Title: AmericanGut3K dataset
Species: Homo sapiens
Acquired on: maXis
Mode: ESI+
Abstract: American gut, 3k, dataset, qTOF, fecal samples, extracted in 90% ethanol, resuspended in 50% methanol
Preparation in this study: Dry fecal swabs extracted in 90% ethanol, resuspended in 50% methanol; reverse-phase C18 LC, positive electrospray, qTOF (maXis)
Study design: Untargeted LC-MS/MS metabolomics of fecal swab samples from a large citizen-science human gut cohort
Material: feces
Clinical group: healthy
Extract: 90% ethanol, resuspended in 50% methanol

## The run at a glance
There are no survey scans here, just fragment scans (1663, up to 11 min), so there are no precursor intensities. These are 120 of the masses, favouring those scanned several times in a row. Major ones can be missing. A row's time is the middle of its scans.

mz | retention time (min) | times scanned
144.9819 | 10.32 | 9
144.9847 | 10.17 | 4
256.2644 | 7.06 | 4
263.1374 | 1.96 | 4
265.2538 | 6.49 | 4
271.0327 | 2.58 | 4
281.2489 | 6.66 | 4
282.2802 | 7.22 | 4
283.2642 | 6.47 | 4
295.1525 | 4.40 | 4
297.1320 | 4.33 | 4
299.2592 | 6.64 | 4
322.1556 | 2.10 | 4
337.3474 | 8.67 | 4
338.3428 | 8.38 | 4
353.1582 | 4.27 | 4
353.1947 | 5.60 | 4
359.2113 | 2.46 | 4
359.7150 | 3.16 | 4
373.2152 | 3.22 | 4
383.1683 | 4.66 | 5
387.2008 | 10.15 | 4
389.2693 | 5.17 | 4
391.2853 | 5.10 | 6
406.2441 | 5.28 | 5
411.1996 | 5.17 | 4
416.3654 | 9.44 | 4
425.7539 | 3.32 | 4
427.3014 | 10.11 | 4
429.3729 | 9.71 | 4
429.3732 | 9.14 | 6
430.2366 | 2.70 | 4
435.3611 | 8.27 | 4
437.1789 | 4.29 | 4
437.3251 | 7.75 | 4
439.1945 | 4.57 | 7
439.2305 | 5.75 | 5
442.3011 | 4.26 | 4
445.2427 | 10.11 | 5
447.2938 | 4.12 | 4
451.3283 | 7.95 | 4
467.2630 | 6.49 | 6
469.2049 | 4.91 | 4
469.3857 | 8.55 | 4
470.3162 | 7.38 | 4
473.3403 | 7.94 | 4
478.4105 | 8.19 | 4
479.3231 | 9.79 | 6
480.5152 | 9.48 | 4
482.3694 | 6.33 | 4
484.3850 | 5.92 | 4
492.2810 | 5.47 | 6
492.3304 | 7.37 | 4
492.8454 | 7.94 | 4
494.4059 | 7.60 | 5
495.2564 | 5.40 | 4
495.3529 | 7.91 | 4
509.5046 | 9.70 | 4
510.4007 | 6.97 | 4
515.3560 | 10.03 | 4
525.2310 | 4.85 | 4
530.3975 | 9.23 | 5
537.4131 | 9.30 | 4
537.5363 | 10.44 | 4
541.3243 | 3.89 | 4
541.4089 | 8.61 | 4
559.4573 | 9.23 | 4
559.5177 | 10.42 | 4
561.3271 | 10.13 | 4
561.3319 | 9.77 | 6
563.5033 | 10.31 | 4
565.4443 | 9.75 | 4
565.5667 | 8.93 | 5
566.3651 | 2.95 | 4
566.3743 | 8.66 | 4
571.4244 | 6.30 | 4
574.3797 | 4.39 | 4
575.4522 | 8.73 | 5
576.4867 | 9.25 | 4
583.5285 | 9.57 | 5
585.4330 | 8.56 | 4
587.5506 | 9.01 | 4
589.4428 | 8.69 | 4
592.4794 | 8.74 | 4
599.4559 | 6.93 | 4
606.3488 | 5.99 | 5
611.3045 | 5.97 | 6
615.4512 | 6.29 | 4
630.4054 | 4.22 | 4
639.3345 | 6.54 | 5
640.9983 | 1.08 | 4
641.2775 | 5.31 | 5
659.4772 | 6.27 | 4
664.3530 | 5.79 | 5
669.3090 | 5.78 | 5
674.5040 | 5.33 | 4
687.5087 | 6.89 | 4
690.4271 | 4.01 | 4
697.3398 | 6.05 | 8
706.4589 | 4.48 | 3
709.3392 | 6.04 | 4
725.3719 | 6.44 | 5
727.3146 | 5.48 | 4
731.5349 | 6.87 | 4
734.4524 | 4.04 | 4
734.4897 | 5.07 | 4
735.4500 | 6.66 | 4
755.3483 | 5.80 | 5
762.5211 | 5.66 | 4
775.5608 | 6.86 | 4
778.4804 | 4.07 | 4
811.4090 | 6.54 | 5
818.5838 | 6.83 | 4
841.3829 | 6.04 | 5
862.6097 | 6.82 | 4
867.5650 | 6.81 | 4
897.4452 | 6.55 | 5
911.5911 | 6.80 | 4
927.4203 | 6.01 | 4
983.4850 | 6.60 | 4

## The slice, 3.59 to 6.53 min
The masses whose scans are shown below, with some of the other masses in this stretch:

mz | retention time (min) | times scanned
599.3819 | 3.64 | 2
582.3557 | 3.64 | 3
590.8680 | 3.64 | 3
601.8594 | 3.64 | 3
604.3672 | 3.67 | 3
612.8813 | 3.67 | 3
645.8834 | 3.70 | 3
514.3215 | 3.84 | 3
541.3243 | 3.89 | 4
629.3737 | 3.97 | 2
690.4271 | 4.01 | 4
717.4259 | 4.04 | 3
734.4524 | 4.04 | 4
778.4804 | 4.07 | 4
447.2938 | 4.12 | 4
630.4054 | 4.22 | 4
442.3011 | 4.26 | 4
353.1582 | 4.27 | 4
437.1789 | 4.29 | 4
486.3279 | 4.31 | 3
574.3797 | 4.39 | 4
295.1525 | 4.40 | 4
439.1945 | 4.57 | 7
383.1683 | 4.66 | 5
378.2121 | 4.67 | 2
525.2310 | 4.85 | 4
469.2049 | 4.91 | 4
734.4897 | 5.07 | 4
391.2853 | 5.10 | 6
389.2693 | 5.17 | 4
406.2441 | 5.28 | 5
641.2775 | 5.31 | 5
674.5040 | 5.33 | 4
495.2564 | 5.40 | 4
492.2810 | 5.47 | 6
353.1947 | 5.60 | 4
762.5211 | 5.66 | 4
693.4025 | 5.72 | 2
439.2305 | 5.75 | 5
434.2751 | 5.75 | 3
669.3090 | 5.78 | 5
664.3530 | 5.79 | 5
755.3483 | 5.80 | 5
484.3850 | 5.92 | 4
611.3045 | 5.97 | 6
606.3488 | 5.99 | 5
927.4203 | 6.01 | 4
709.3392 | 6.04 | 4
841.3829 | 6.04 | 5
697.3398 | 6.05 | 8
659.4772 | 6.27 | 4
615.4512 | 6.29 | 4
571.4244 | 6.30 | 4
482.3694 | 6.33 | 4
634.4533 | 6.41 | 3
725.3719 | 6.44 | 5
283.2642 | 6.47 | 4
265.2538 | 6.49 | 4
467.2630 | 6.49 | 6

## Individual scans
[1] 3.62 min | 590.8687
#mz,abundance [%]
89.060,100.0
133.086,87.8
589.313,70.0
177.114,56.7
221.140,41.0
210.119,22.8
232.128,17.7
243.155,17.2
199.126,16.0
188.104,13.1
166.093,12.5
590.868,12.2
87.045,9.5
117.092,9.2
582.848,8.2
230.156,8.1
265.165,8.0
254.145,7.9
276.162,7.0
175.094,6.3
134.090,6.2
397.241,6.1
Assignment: Low-mass fragments fit 117.092 C6H13O2+, 89.060 C4H9O2+, 87.045 C4H7O2+. Commonly read as 89.060 (polyethylene glycol unit), though other structures fit.

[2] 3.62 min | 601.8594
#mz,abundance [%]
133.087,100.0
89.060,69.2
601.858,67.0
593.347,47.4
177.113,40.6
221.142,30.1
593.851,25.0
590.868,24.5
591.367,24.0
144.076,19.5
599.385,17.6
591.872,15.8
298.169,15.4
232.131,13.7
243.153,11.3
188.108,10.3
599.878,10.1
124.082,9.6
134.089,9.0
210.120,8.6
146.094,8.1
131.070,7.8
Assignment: Low-mass fragments fit 144.076 C5H10N3O2+, 89.060 C4H9O2+. Commonly read as 89.060 (polyethylene glycol unit), though other structures fit.

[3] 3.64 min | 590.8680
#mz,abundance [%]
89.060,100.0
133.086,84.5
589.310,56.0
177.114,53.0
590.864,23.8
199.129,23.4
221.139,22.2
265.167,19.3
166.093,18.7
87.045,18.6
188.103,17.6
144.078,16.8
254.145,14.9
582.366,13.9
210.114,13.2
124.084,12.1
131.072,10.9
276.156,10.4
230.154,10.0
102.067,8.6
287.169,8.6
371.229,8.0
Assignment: Low-mass fragments fit 89.060 C4H9O2+. Commonly read as 89.060 (polyethylene glycol unit), though other structures fit.

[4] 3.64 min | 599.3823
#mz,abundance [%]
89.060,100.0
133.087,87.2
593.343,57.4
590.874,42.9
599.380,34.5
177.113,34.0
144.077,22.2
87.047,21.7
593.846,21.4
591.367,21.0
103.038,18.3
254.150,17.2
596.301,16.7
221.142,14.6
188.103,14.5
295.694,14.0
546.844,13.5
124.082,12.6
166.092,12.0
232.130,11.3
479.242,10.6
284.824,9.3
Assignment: Low-mass fragments fit 103.038 C4H7O3+, 89.060 C4H9O2+. Commonly read as 89.060 (polyethylene glycol unit), though other structures fit.

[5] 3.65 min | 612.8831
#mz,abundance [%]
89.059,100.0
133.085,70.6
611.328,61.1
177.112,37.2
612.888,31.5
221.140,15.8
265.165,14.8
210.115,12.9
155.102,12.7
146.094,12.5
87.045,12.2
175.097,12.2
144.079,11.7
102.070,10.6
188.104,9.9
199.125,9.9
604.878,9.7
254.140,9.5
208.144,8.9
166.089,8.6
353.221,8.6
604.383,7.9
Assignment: Low-mass fragments fit 89.059 C4H9O2+. Commonly read as 89.059 (polyethylene glycol unit), though other structures fit.

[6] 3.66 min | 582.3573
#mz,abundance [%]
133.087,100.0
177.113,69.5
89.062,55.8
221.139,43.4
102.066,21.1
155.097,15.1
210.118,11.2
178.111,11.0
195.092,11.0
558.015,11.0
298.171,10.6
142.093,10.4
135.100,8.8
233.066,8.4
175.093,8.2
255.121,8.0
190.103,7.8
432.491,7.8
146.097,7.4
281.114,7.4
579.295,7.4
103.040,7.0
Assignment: Ion formula probably C38H48NO4+. This ion alone may not settle the call. (p = 0.81).
Fragment ions:
  m/z 103.040 C4H7O3+
  m/z 135.100 C6H15O3+
  m/z 146.097 C10H12N+
  m/z 298.171 C23H22+•

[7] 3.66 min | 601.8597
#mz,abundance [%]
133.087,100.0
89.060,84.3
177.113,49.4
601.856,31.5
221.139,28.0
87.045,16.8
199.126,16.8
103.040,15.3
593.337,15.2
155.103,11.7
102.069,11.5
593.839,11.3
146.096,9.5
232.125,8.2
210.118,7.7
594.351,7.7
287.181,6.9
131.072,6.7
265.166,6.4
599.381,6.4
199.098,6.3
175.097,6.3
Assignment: Low-mass fragments fit 146.096 C10H12N+, 103.040 C4H7O3+, 89.060 C4H9O2+, 87.045 C4H7O2+. Commonly read as 89.060 (polyethylene glycol unit), though other structures fit.

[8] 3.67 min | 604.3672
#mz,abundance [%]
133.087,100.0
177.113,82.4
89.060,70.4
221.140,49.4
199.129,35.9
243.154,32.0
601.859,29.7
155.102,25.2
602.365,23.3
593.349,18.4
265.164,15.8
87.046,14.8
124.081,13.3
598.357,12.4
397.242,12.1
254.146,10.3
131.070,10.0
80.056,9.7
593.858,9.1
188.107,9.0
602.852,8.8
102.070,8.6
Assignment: Ion formula probably C30H54NO11+. A better scan would help confirm this.

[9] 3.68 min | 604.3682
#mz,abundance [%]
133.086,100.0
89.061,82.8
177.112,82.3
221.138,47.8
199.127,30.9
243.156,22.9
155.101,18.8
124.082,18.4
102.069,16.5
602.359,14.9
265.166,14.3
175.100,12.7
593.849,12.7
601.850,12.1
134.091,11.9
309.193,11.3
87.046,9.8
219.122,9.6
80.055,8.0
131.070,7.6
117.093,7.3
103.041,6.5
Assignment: Ion formula probably C30H54NO11+. A better scan would help confirm this. (p = 0.85).
Fragment ions:
  m/z 131.070 C6H11O3+
  m/z 177.112 C8H17O4+
  m/z 219.122 C10H19O5+
  m/z 221.138 C10H21O5+
  m/z 265.166 C15H23NO3+•
  m/z 309.193 C17H27NO4+•

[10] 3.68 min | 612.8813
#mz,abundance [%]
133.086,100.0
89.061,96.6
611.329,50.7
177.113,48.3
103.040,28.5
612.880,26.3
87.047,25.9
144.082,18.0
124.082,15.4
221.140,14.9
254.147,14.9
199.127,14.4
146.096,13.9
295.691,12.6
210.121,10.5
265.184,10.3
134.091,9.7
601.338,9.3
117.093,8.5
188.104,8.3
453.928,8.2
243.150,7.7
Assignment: Low-mass fragments fit 146.096 C10H12N+, 103.040 C4H7O3+.

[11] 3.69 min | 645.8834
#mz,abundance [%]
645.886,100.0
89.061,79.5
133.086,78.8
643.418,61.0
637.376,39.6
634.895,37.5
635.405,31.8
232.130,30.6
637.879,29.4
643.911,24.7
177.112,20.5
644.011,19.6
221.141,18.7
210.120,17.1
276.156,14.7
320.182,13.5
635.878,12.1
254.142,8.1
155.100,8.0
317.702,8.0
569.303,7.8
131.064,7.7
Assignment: Unknown.

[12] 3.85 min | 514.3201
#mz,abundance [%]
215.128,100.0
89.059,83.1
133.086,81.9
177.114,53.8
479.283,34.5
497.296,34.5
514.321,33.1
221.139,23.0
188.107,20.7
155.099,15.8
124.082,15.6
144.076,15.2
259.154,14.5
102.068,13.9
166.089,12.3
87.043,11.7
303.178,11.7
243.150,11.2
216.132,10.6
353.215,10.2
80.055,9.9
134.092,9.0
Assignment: Composition C23H48NO11+; not identified further. (p = 0.95).
Fragment ions:
  m/z 87.043 C4H7O2+
  m/z 89.059 C4H9O2+
  m/z 177.114 C11H15NO+•
  m/z 188.107 C12H14NO+
  m/z 215.128 C11H19O4+
  m/z 221.139 C13H19NO2+•
  m/z 259.154 C13H23O5+
  m/z 353.215 C16H33O8+
  m/z 479.283 C23H43O10+ (loss of H2O + NH3)
  m/z 497.296 C23H45O11+ (loss of NH3)
  m/z 514.321 precursor

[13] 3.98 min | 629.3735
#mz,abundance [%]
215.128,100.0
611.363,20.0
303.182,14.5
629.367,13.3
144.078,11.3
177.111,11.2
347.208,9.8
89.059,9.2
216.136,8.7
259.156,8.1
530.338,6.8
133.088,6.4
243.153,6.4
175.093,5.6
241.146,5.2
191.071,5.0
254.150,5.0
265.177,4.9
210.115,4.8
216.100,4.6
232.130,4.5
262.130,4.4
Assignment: Ion C29H57O14+, likely [M+H]+ of C29H56O14; structure open. (p = 0.93).
Structure candidates for C29H56O14 [M+H]+, most likely first:
  O=C(O)CCCCCCCC(=O)OCCOCCOCCOCCOCCOCCOCCOCCOCCOCCO (in silico) (20%)
  none of these (80%)
Fragment ions:
  m/z 89.059 C4H9O2+
  m/z 177.111 C8H17O4+
  m/z 215.128 C11H19O4+
  m/z 347.208 C17H31O7+
  m/z 611.363 C29H55O13+ (loss of H2O)
  m/z 629.367 precursor

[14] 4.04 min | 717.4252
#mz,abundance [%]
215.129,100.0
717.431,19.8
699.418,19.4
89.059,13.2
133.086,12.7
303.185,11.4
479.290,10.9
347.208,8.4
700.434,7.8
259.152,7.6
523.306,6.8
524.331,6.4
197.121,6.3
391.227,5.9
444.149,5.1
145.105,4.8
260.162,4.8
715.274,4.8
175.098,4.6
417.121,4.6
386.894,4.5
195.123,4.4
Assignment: Ion C33H65O16+, likely [M+H]+ of C33H64O16; structure open. (p = 0.92).
Structure candidates for C33H64O16 [M+H]+, most likely first:
  O=C(O)CCCCCCCC(=O)OCCOCCOCCOCCOCCOCCOCCOCCOCCOCCOCCOCCO (in silico) (21%)
  none of these (79%)
Fragment ions:
  m/z 89.059 C4H9O2+
  m/z 195.123 C8H19O5+
  m/z 215.129 C11H19O4+
  m/z 259.152 C13H23O5+
  m/z 391.227 C26H31O3+
  m/z 417.121 C14H25O14+
  m/z 699.418 C33H63O15+ (loss of H2O)
  m/z 717.431 precursor

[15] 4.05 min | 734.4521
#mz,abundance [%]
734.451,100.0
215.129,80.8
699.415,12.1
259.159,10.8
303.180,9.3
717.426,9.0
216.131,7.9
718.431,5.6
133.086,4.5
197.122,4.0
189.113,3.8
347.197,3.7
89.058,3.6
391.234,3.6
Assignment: Comes out with scan 14, and together they fit one molecule, C33H64O16, as [M+H]+ there and [M+NH4]+ here. So this ion is probably C33H68NO16+.
Fragment ions:
  m/z 189.113 C9H17O4+
  m/z 215.129 C14H17NO+•
  m/z 303.180 C15H27O6+
  m/z 699.415 C33H63O15+ (loss of H2O + NH3)
  m/z 717.426 C33H65O16+ (loss of NH3)
  m/z 734.451 precursor

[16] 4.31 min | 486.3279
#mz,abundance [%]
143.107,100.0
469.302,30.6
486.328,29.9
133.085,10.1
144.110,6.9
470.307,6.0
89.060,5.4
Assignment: Ion C22H48NO10+, likely [M+NH4]+ of C22H44O10; structure open. (p = 0.96).
Structure candidates for C22H44O10 [M+NH4]+, most likely first:
  CCCCCC(=O)OCCOCCOCCOCCOCCOCCOCCOCCO (45%)
  none of these (55%)
Fragment ions:
  m/z 89.060 C4H9O2+
  m/z 143.107 C8H15O2+
  m/z 469.302 C22H45O10+ (loss of NH3)
  m/z 486.328 precursor

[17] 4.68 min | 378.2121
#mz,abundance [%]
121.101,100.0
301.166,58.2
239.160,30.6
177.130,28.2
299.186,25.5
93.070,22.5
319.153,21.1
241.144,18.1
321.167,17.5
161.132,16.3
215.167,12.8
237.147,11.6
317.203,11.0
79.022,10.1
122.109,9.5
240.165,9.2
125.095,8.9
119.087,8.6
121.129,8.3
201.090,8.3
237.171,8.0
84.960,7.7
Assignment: Ion C17H32NO8+, likely [M+NH4]+ of C17H28O8; structure open. (p = 0.91). Class: Carboxylic acids and derivatives.
Structure candidates for C17H28O8 [M+NH4]+, most likely first:
  [5-acetyloxy-3,3-bis(2-acetyloxyethyl)pentyl] acetate, CC(=O)OCCC(CCOC(C)=O)(CCOC(C)=O)CCOC(C)=O (14%)
  4,6,8-triacetyloxynonan-2-yl acetate, CC(=O)OC(C)CC(CC(CC(C)OC(C)=O)OC(C)=O)OC(C)=O (11%)
  [(2R,3R,4R,5S)-3,4,5-triacetyloxynonan-2-yl] acetate, CCCCC(OC(C)=O)C(OC(C)=O)C(OC(C)=O)C(C)OC(C)=O (6%)
  CC(=O)OCC(CCCCCC(COC(C)=O)OC(C)=O)OC(C)=O (in silico) (3%)
  none of these (66%)
Fragment ions:
  m/z 93.070 C7H9+
  m/z 121.101 C9H13+
  m/z 125.095 C8H13O+
  m/z 161.132 C12H17+
  m/z 201.090 C13H13O2+
  m/z 215.167 C15H21N+•
  m/z 237.147 C14H21O3+
  m/z 241.144 C13H21O4+
  m/z 299.186 C16H27O5+ (loss of CH5NO3)

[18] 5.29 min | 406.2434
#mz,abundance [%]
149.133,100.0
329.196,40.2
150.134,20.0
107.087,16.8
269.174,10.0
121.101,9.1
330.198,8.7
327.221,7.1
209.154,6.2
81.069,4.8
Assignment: Ion C19H36NO8+, likely [M+NH4]+ of C19H32O8; structure open. (p = 0.96). Class: Carboxylic acids and derivatives.
Fragment ions:
  m/z 81.069 C6H9+
  m/z 121.101 C9H13+
  m/z 149.133 C11H17+
  m/z 209.154 C13H21O2+
  m/z 269.174 C15H25O4+
  m/z 329.196 C17H29O6+ (loss of C2H7NO2)

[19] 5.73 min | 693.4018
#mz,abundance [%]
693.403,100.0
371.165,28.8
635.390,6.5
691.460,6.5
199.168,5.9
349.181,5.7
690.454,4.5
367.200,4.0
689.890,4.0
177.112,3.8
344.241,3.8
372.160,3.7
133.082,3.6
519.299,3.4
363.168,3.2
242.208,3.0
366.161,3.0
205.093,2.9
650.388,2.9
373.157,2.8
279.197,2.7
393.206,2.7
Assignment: Best formula C40H49FN8O2 as [M+H]+; not identified further.
Fragment ions:
  m/z 199.168 C12H23O2+
  m/z 242.208 C10H24N7+
  m/z 279.197 C15H24FN4+
  m/z 344.241 C17H28N8+•
  m/z 349.181 C21H22FN4+
  m/z 371.165 C23H20FN4+
  m/z 372.160 C22H19FN5+
  m/z 635.390 C38H49N7O2+•
  m/z 693.403 precursor

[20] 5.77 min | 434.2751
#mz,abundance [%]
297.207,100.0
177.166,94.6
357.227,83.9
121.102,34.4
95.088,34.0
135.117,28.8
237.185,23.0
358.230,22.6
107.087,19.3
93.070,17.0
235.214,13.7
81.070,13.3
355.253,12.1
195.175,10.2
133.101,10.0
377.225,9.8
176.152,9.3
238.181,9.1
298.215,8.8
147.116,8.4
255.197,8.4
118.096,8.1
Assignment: Ion C21H40NO8+, likely [M+NH4]+ of C21H36O8; structure open. (p = 0.96). Class: Carboxylic acids and derivatives.
Structure candidates for C21H36O8 [M+NH4]+, most likely first:
  [7-acetyloxy-4,4-bis(3-acetyloxypropyl)heptyl] acetate, CC(=O)OCCCC(CCCOC(C)=O)(CCCOC(C)=O)CCCOC(C)=O (7%)
  [(2S,3S,4R)-2,3,4-triacetyloxytridecyl] acetate, CCCCCCCCCC(OC(C)=O)C(OC(C)=O)C(COC(C)=O)OC(C)=O (5%)
  none of these (88%)
Fragment ions:
  m/z 81.070 C6H9+
  m/z 93.070 C7H9+
  m/z 121.102 C9H13+
  m/z 135.117 C10H15+
  m/z 147.116 C11H15+
  m/z 237.185 C15H25O2+
  m/z 297.207 C17H29O4+
  m/z 298.215 C20H28NO+
  m/z 357.227 C19H33O6+ (loss of C2H7NO2)

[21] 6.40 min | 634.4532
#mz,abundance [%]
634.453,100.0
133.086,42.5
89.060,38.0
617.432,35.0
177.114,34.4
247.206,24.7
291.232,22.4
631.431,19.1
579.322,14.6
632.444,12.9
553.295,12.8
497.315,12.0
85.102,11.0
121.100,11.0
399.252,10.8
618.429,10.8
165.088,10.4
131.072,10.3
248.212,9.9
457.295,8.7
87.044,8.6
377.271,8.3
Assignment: Composition C33H64NO10+; not identified further. (p = 0.98). Class: Phenol ethers.
Fragment ions:
  m/z 87.044 C4H7O2+
  m/z 89.060 C4H9O2+
  m/z 121.100 C9H13+
  m/z 177.114 C11H15NO+•
  m/z 247.206 C17H27O+
  m/z 291.232 C19H31O2+
  m/z 634.453 precursor

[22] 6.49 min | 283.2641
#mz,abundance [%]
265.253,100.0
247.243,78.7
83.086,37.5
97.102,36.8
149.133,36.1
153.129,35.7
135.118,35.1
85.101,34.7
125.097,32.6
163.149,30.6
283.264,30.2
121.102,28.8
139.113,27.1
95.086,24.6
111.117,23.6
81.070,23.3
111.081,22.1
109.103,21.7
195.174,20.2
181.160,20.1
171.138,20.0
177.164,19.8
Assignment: Composition C18H35O2+; not identified further. (p = 1.00).
Fragment ions:
  m/z 81.070 C6H9+
  m/z 83.086 C6H11+
  m/z 85.101 C6H13+
  m/z 95.086 C7H11+
  m/z 111.081 C7H11O+
  m/z 111.117 C8H15+
  m/z 121.102 C9H13+
  m/z 149.133 C11H17+
  m/z 171.138 C10H19O2+
  m/z 195.174 C13H23O+ (loss of C5H12O)
  m/z 247.243 C18H31+ (loss of 2 H2O)
  m/z 265.253 C18H33O+ (loss of H2O)
  m/z 283.264 precursor

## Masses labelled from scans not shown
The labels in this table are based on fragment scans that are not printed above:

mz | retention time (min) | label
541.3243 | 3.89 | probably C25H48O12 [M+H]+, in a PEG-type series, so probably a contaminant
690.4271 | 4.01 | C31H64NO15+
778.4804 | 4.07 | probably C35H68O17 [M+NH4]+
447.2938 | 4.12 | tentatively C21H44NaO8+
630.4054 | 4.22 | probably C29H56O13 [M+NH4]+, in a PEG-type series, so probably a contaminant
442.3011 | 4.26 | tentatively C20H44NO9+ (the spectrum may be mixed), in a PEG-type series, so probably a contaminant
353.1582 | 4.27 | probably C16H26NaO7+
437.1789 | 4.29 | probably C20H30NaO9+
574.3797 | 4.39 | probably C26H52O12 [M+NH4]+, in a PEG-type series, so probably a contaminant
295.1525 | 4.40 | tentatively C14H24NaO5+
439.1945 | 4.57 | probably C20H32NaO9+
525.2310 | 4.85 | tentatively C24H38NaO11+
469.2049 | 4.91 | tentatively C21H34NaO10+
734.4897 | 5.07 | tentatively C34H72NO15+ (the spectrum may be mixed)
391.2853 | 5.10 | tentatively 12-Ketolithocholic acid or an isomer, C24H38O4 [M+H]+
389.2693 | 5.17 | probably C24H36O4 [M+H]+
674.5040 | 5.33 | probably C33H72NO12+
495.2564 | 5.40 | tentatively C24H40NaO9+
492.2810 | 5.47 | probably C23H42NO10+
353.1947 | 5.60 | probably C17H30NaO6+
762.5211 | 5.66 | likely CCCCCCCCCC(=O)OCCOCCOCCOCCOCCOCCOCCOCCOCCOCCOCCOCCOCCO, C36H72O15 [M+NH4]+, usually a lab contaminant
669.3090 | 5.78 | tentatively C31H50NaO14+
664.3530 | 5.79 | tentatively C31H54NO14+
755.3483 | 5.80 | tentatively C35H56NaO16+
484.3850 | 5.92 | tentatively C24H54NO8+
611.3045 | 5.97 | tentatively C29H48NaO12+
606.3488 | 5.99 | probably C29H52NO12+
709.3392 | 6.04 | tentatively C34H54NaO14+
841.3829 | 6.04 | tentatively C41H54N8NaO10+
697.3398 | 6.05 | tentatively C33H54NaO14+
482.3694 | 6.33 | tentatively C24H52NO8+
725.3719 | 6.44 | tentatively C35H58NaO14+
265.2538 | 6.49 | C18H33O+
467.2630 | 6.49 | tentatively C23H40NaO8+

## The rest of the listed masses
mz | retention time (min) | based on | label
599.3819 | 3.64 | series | likely a PEG-type polymer or detergent, one of a series with steps of C2H4O
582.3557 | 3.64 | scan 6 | tentatively C38H48NO4+, in a PEG-type series, so probably a contaminant
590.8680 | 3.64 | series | likely a PEG-type polymer or detergent, one of a series with steps of C2H4O
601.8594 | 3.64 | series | likely a PEG-type polymer or detergent, one of a series with steps of C2H4O
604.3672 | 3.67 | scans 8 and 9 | tentatively C30H54NO11+, in a PEG-type series, so probably a contaminant
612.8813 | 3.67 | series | likely a PEG-type polymer or detergent, one of a series with steps of C2H4O
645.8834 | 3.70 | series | likely a PEG-type polymer or detergent, one of a series with steps of C2H4O
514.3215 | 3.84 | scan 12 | C23H48NO11+
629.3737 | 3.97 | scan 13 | probably C29H56O14 [M+H]+, in a PEG-type series, so probably a contaminant
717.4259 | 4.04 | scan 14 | probably C33H64O16 [M+H]+, in a PEG-type series, so probably a contaminant
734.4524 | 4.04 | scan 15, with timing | probably [M+NH4]+ of the molecule that gives 717.4259 (C33H64O16), in a PEG-type series, so probably a contaminant
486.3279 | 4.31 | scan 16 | probably C22H44O10 [M+NH4]+, in a PEG-type series, so probably a contaminant
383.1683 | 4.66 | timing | probably [M+Na]+ of the molecule that gives 378.2121 (C17H28O8)
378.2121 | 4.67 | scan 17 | probably C17H28O8 [M+NH4]+
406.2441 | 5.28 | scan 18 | probably C19H32O8 [M+NH4]+
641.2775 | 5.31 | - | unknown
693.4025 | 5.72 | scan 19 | probably C40H49FN8O2 [M+H]+
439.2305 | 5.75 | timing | probably [M+Na]+ of the molecule that gives 434.2751 (C21H36O8)
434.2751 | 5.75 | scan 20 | probably C21H36O8 [M+NH4]+
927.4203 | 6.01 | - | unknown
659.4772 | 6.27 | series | likely a PEG-type polymer or detergent, one of a series with steps of C2H4O
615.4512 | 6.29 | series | likely a PEG-type polymer or detergent, one of a series with steps of C2H4O
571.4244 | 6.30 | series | likely a PEG-type polymer or detergent, one of a series with steps of C2H4O
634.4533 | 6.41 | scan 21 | C33H64NO10+, in a PEG-type series, so probably a contaminant
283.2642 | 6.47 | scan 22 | C18H35O2+

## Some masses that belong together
- At 4.04 min, 2 masses probably come from one molecule, C33H64O16, in a PEG-type series, so probably a contaminant: 717.4259 [M+H]+ and 734.4524 [M+NH4]+.
- At 4.67 min, 2 masses probably come from one molecule, C17H28O8: 378.2121 [M+NH4]+ and 383.1683 [M+Na]+.
- At 5.75 min, 2 masses probably come from one molecule, C21H36O8: 434.2751 [M+NH4]+ and 439.2305 [M+Na]+.